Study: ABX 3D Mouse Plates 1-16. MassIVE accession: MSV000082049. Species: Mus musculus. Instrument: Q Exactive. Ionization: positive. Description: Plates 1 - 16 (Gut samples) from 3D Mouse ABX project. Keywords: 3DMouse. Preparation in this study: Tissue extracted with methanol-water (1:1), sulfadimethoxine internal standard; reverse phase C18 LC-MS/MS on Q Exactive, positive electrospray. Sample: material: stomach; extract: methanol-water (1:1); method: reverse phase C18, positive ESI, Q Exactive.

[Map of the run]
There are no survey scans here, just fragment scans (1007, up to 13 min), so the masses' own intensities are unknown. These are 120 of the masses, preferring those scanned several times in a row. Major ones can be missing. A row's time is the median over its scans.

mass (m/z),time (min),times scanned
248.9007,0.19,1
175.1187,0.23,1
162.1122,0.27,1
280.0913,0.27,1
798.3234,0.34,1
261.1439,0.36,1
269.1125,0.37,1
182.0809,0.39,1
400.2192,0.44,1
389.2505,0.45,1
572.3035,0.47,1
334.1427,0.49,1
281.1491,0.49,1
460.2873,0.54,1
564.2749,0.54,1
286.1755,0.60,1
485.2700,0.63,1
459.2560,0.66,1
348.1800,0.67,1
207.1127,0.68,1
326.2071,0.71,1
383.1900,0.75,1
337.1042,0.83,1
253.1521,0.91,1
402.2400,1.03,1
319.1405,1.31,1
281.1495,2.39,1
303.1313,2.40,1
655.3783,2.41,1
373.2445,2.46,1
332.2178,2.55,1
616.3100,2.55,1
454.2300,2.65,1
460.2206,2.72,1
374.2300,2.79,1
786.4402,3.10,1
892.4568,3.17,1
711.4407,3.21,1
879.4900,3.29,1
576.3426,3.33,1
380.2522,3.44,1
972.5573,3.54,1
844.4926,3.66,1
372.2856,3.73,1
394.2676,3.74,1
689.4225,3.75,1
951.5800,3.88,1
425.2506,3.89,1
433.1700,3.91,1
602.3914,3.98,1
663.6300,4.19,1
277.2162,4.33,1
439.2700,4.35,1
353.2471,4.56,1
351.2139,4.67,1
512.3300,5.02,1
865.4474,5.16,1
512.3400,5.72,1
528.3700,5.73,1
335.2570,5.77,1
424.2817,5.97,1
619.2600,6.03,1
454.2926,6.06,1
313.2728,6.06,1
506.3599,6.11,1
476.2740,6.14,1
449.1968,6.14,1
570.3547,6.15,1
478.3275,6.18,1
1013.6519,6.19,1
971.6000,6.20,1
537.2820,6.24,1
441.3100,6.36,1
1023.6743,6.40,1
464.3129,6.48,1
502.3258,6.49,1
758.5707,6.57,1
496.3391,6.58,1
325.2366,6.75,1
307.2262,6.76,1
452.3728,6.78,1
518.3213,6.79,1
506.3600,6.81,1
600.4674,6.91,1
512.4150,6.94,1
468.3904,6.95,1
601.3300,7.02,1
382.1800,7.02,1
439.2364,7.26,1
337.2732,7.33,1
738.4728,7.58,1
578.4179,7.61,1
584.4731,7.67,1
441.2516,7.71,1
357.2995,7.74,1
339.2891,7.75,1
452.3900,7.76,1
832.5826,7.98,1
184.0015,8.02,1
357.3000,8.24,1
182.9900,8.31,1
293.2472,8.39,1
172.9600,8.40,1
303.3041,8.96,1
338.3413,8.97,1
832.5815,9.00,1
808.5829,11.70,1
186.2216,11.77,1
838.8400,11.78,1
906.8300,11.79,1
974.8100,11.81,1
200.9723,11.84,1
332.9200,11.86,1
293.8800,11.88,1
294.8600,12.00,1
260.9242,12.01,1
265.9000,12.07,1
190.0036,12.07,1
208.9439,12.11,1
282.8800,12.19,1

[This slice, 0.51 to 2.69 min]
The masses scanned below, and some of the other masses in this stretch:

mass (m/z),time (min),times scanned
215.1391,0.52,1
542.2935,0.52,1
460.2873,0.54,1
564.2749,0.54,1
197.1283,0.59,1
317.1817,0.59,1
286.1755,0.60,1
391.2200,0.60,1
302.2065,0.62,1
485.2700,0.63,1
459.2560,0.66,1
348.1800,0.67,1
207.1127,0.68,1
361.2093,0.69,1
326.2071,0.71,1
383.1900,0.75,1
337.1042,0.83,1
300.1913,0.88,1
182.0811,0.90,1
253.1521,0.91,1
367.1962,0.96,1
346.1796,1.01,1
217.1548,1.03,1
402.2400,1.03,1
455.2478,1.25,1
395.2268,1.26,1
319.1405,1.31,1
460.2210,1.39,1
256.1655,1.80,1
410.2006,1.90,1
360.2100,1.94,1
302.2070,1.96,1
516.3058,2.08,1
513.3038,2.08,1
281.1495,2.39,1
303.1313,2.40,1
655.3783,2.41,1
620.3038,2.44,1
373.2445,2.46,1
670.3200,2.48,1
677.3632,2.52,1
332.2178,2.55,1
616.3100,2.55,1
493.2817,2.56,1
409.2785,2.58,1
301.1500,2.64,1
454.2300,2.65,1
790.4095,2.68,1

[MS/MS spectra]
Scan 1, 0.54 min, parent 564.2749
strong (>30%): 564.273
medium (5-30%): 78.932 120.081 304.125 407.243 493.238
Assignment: Likely formula C23H39N7O8 ([M+Na]+, ion C23H39N7NaO8+). Another ion of the same compound would help confirm this. (p = 0.84).
Peak formulas, by exact mass: 120.081 = C8H10N+; 304.125 = C10H18N5O6+; 407.243 = C22H29N7O+•; 493.238 = C20H34N6NaO7+ (loss of C3H5NO); 564.273 = C23H39N7NaO8+ (precursor)

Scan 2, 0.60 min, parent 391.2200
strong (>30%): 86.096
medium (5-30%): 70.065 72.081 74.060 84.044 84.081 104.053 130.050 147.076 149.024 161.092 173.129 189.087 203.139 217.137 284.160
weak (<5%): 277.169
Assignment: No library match. No confident formula. Fragments with one fitting formula: 173.129 C8H17N2O2+, 161.092 C6H13N2O3+, 147.076 C5H11N2O3+, 130.050 C5H8NO3+, 86.096 C5H12N+, 84.081 C5H10N+, 84.044 C4H6NO+, 74.060 C3H8NO+, 72.081 C4H10N+, 70.065 C4H8N+.

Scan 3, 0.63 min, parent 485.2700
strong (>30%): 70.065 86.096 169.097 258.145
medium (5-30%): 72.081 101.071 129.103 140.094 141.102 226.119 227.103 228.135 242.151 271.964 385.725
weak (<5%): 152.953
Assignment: Likely formula C21H36N6O7 ([M+H]+, ion C21H37N6O7+). (p = 0.82). Class: Polypeptides.
Peak formulas, by exact mass: 70.065 = C4H8N+; 72.081 = C4H10N+; 86.096 = C5H12N+; 101.071 = C4H9N2O+; 129.103 = C6H13N2O+; 140.094 = C5H10N5+; 141.102 = C7H13N2O+; 169.097 = C8H13N2O2+; 226.119 = C10H16N3O3+; 228.135 = C10H18N3O3+; 258.145 = C11H20N3O4+

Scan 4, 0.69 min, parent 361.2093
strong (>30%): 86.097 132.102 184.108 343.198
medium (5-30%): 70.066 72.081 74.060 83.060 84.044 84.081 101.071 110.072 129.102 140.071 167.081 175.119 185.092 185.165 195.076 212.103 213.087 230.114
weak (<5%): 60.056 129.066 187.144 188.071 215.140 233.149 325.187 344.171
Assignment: Tentatively Gln-Thr-Leu, CC(C)CC(NC(=O)C(NC(=O)C(N)CCC(N)=O)C(C)O)C(=O)O or a related isomer (C15H28N4O6, [M+H]+). (p = 0.51).
Ranked candidates for C15H28N4O6 [M+H]+: 30% Gln-Thr-Leu, CC(C)CC(NC(=O)C(NC(=O)C(N)CCC(N)=O)C(C)O)C(=O)O; 11% Gln-Thr-Ile, CCC(C)C(NC(=O)C(NC(=O)C(N)CCC(N)=O)C(C)O)C(=O)O; 59% not listed
Peak formulas, by exact mass: 70.066 = C4H8N+; 72.081 = C4H10N+; 74.060 = C3H8NO+; 83.060 = C4H7N2+; 84.044 = C4H6NO+; 84.081 = C5H10N+; 86.097 = C5H12N+; 101.071 = C4H9N2O+; 110.072 = C5H8N3+; 129.066 = C5H9N2O2+; 129.102 = C6H13N2O+; 132.102 = C6H14NO2+; 140.071 = C7H10NO2+; 167.081 = C8H11N2O2+; 175.119 = C6H15N4O2+; 184.108 = C8H14N3O2+; 185.092 = C8H13N2O3+; 185.165 = C10H21N2O+; 195.076 = C9H11N2O3+; 212.103 = C9H14N3O3+; 213.087 = C9H13N2O4+; 230.114 = C9H16N3O4+; 325.187 = C15H25N4O4+ (loss of 2 H2O); 343.198 = C15H27N4O5+ (loss of H2O)

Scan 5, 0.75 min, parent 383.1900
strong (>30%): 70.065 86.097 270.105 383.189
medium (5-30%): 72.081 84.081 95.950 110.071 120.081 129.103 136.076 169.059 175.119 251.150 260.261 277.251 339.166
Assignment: Comes out with scan 4, and the two masses fit one molecule, C15H28N4O6, as [M+H]+ there and [M+Na]+ here. So this ion is probably C15H28N4NaO6+.
Peak formulas, by exact mass: 70.065 = C4H8N+; 72.081 = C4H10N+; 84.081 = C5H10N+; 86.097 = C5H12N+; 110.071 = C5H8N3+; 120.081 = C8H10N+; 129.103 = C6H13N2O+; 136.076 = C8H10NO+; 169.059 = C5H10N2NaO3+; 175.119 = C6H15N4O2+; 270.105 = C9H17N3NaO5+; 383.189 = C15H28N4NaO6+ (precursor)

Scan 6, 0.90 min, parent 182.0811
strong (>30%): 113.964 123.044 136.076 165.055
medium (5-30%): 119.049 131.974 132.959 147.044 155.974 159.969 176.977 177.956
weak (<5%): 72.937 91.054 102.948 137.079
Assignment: [M+H]+ of C9H11NO3, probably Tyrosine, NC(Cc1ccc(O)cc1)C(=O)O. (p = 0.86). Class: Carboxylic acids and derivatives. This scan alone may not settle the call.
Ranked candidates for C9H11NO3 [M+H]+: 86% Tyrosine, NC(Cc1ccc(O)cc1)C(=O)O; 14% not listed
Peak formulas, by exact mass: 91.054 = C7H7+ benzyl/tropylium; 119.049 = C8H7O+ (loss of CH5NO2); 123.044 = C7H7O2+ (loss of C2H5NO); 136.076 = C8H10NO+ tyrosine immonium; 147.044 = C9H7O2+ (loss of H2O + NH3); 165.055 = C9H9O3+ (loss of NH3)

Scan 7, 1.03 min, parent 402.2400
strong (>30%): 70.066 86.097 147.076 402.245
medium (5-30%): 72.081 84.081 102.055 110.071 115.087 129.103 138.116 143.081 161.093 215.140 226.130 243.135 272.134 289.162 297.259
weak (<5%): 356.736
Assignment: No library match. No confident formula. Fragments with one fitting formula: 161.093 C6H13N2O3+, 147.076 C5H11N2O3+, 143.081 C6H11N2O2+, 129.103 C6H13N2O+, 115.087 C5H11N2O+, 110.071 C5H8N3+, 102.055 C4H8NO2+, 86.097 C5H12N+, 84.081 C5H10N+, 72.081 C4H10N+, 70.066 C4H8N+.

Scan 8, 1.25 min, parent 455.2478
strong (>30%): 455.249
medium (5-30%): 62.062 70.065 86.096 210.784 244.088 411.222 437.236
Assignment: Likely formula C19H36N4O7 ([M+Na]+, ion C19H36N4NaO7+). Another ion of the same compound would help confirm this. (p = 0.90).
Peak formulas, by exact mass: 70.065 = C4H8N+; 86.096 = C5H12N+; 411.222 = C17H32N4NaO6+ (loss of C2H4O); 437.236 = C19H34N4NaO6+ (loss of H2O); 455.249 = C19H36N4NaO7+ (precursor)

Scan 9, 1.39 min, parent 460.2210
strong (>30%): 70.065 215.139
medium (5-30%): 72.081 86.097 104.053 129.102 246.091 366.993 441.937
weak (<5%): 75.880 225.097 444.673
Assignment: Likely formula C19H33N5O6S ([M+H]+, ion C19H34N5O6S+). (p = 0.85).
Ranked candidates for C19H33N5O6S [M+H]+: 14% CSCCC(N)C(=O)NC(CC(N)=O)C(=O)N1CCCC1C(=O)NC(C(=O)O)C(C)C (in silico); 86% not listed
Peak formulas, by exact mass: 70.065 = C4H8N+; 72.081 = C4H10N+; 86.097 = C5H12N+; 104.053 = C4H10NS+; 129.102 = C6H13N2O+; 215.139 = C10H19N2O3+

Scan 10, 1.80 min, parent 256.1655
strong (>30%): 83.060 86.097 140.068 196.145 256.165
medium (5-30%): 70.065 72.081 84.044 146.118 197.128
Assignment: Tentative composition C12H22N3O3+. Another ion of the same compound would help confirm this. (p = 0.66).
Peak formulas, by exact mass: 70.065 = C4H8N+; 72.081 = C4H10N+; 83.060 = C4H7N2+; 84.044 = C4H6NO+; 86.097 = C5H12N+; 146.118 = C7H16NO2+; 196.145 = C10H18N3O+ (loss of C2H4O2); 197.128 = C10H17N2O2+ (loss of C2H5NO); 256.165 = C12H22N3O3+ (precursor)

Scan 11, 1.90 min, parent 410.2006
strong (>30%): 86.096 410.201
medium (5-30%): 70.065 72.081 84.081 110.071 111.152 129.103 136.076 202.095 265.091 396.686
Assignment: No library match. Tentative formulas, best first: C16H29N5NaO6+, score 0.10. Precursor loses C12H20O10 to 86.096. Fragments with one fitting formula: 136.076 C8H10NO+, 129.103 C6H13N2O+, 110.071 C5H8N3+, 86.096 C5H12N+, 84.081 C5H10N+, 72.081 C4H10N+, 70.065 C4H8N+.

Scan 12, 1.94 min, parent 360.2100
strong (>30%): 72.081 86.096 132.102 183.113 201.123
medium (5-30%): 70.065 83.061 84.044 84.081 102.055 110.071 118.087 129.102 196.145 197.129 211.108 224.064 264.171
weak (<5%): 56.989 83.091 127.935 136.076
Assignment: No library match. No confident formula. Fragments with one fitting formula: 132.102 C6H14NO2+, 129.102 C6H13N2O+, 118.087 C5H12NO2+, 110.071 C5H8N3+, 102.055 C4H8NO2+, 86.096 C5H12N+, 84.081 C5H10N+, 84.044 C4H6NO+, 83.061 C4H7N2+, 72.081 C4H10N+, 70.065 C4H8N+.

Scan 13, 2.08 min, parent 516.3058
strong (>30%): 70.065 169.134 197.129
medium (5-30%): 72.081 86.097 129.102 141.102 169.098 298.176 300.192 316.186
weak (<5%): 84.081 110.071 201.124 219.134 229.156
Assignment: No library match. Tentative formulas, best first: C28H42N3O6+, score 0.47. Fragments with one fitting formula: 169.134 C9H17N2O+, 169.098 C8H13N2O2+, 141.102 C7H13N2O+, 129.102 C6H13N2O+, 86.097 C5H12N+, 72.081 C4H10N+, 70.065 C4H8N+.

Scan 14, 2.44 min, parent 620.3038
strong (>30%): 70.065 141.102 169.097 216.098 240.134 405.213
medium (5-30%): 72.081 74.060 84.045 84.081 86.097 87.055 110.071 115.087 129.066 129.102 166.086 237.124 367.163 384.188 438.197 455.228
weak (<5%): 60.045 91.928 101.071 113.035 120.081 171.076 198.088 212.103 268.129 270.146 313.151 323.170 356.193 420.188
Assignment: Likely formula C28H41N7O9 ([M+H]+, ion C28H42N7O9+). (p = 0.79).
Peak formulas, by exact mass: 60.045 = C2H6NO+; 70.065 = C4H8N+; 72.081 = C4H10N+; 74.060 = C3H8NO+; 84.045 = C4H6NO+; 84.081 = C5H10N+; 86.097 = C5H12N+; 87.055 = C3H7N2O+; 110.071 = C5H8N3+; 113.035 = C4H5N2O2+; 115.087 = C5H11N2O+; 129.066 = C5H9N2O2+; 129.102 = C6H13N2O+; 141.102 = C7H13N2O+; 166.086 = C9H12NO2+; 169.097 = C8H13N2O2+; 171.076 = C7H11N2O3+; 198.088 = C8H12N3O3+; 212.103 = C9H14N3O3+; 216.098 = C8H14N3O4+; 237.124 = C12H17N2O3+; 240.134 = C11H18N3O3+; 268.129 = C12H18N3O4+; 313.151 = C13H21N4O5+; 384.188 = C16H26N5O6+; 438.197 = C19H28N5O7+

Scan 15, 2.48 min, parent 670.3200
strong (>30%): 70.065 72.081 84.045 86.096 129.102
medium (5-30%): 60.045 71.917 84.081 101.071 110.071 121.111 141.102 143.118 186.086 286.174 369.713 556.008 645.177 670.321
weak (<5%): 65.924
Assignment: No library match. No confident formula. Fragments with one fitting formula: 143.118 C7H15N2O+, 141.102 C7H13N2O+, 129.102 C6H13N2O+, 110.071 C5H8N3+, 101.071 C4H9N2O+, 86.096 C5H12N+, 84.081 C5H10N+, 84.045 C4H6NO+, 72.081 C4H10N+, 70.065 C4H8N+, 60.045 C2H6NO+.

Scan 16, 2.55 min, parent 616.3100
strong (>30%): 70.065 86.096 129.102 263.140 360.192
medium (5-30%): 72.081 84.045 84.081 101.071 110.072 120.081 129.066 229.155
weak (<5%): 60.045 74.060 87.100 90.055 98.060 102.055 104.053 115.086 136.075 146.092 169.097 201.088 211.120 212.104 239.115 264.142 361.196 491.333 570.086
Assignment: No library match. Tentative formulas, best first: C27H47N5O9P+, score 0.25. Fragments with one fitting formula: 129.102 C6H13N2O+, 129.066 C5H9N2O2+, 120.081 C8H10N+, 110.072 C5H8N3+, 101.071 C4H9N2O+, 86.096 C5H12N+, 84.081 C5H10N+, 84.045 C4H6NO+, 72.081 C4H10N+, 70.065 C4H8N+.

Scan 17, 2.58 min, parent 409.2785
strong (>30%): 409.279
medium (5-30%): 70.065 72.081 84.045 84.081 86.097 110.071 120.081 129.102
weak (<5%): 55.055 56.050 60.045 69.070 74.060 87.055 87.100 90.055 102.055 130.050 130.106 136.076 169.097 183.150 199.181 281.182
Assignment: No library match. No confident formula. Fragments with one fitting formula: 136.076 C8H10NO+, 130.050 C5H8NO3+, 129.102 C6H13N2O+, 120.081 C8H10N+, 110.071 C5H8N3+, 102.055 C4H8NO2+, 86.097 C5H12N+, 84.081 C5H10N+, 84.045 C4H6NO+, 74.060 C3H8NO+, 72.081 C4H10N+, 70.065 C4H8N+, 60.045 C2H6NO+, 55.055 C4H7+.

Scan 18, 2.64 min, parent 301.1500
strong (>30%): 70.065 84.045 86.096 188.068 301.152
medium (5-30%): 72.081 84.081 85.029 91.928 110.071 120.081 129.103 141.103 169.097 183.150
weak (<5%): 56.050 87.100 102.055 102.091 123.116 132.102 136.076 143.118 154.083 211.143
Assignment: Tentative composition C12H21N4O5+. This spectrum alone may not be enough to confirm it. (p = 0.74).
Peak formulas, by exact mass: 56.050 = C3H6N+; 70.065 = C4H8N+; 72.081 = C4H10N+; 84.045 = C4H6NO+; 84.081 = C5H10N+; 85.029 = C4H5O2+; 86.096 = C5H12N+; 102.091 = C5H12NO+; 110.071 = C5H8N3+; 120.081 = C8H10N+; 129.103 = C6H13N2O+; 132.102 = C6H14NO2+; 141.103 = C7H13N2O+; 143.118 = C7H15N2O+; 169.097 = C8H13N2O2+; 183.150 = C10H19N2O+; 301.152 = C12H21N4O5+ (precursor)

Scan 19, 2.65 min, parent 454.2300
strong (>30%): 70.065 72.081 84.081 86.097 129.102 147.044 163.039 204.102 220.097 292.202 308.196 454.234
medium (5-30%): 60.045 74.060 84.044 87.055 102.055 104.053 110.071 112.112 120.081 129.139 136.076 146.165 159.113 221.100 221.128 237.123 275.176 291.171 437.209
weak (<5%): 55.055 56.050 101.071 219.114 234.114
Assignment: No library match. No confident formula. Fragments with one fitting formula: 159.113 C7H15N2O2+, 146.165 C7H20N3+, 136.076 C8H10NO+, 129.139 C7H17N2+, 129.102 C6H13N2O+, 120.081 C8H10N+, 112.112 C7H14N+, 110.071 C5H8N3+, 102.055 C4H8NO2+, 87.055 C3H7N2O+, 86.097 C5H12N+, 84.081 C5H10N+, 84.044 C4H6NO+, 74.060 C3H8NO+, 72.081 C4H10N+, 70.065 C4H8N+, 60.045 C2H6NO+.

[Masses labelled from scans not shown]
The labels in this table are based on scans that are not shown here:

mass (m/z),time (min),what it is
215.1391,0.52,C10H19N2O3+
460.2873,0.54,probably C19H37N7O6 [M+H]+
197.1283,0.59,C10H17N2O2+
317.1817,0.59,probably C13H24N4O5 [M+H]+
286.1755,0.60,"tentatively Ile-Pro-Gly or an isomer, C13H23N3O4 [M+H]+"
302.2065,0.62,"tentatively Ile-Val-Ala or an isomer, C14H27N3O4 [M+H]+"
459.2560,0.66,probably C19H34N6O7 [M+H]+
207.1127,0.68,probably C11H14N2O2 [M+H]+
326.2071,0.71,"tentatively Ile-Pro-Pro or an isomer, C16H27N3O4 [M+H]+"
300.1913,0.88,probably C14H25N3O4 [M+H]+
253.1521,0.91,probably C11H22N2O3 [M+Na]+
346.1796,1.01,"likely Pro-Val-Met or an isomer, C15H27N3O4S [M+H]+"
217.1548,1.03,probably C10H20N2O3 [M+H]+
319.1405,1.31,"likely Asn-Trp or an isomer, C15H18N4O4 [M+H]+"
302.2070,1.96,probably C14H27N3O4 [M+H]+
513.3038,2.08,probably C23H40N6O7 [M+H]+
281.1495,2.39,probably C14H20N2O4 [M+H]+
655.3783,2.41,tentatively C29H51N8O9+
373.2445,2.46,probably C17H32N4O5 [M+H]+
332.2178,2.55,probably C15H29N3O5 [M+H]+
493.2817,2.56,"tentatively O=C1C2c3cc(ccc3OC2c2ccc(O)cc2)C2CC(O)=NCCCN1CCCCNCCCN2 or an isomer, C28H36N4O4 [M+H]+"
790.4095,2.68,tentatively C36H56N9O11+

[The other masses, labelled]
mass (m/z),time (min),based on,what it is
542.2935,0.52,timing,probably [M+H]+ of the molecule that gives 564.2749 (C23H39N7O8)
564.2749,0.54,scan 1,probably C23H39N7O8 [M+Na]+
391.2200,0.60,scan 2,not assigned
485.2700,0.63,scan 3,probably C21H36N6O7 [M+H]+
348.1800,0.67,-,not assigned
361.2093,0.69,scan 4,"tentatively Gln-Thr-Leu or an isomer, C15H28N4O6 [M+H]+"
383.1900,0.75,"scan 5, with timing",probably [M+Na]+ of the molecule that gives 361.2093 (tentatively Gln-Thr-Leu or an isomer)
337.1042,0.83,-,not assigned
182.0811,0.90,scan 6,"likely Tyrosine, C9H11NO3 [M+H]+"
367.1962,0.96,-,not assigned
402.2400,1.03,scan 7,not assigned
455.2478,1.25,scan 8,probably C19H36N4O7 [M+Na]+
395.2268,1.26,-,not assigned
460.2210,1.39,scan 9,probably C19H33N5O6S [M+H]+
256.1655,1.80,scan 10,tentatively C12H22N3O3+
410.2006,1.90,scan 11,not assigned
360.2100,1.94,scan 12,not assigned
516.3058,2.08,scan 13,not assigned
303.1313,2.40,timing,probably [M+Na]+ of the molecule that gives 281.1495 (C14H20N2O4)
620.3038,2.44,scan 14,probably C28H41N7O9 [M+H]+
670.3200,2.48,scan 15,not assigned
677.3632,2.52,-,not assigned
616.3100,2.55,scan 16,not assigned
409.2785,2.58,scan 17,not assigned
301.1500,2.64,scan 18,tentatively C12H21N4O5+
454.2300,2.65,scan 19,not assigned

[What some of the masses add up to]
- At 0.54 min, 2 masses probably come from one molecule, C23H39N7O8: 564.2749 [M+Na]+ and 542.2935 [M+H]+.
- At 0.69 min, 2 masses probably come from one molecule, tentatively Gln-Thr-Leu or an isomer (C15H28N4O6): 361.2093 [M+H]+ and 383.1900 [M+Na]+.
- At 2.39 min, 2 masses probably come from one molecule, C14H20N2O4: 281.1495 [M+H]+ and 303.1313 [M+Na]+.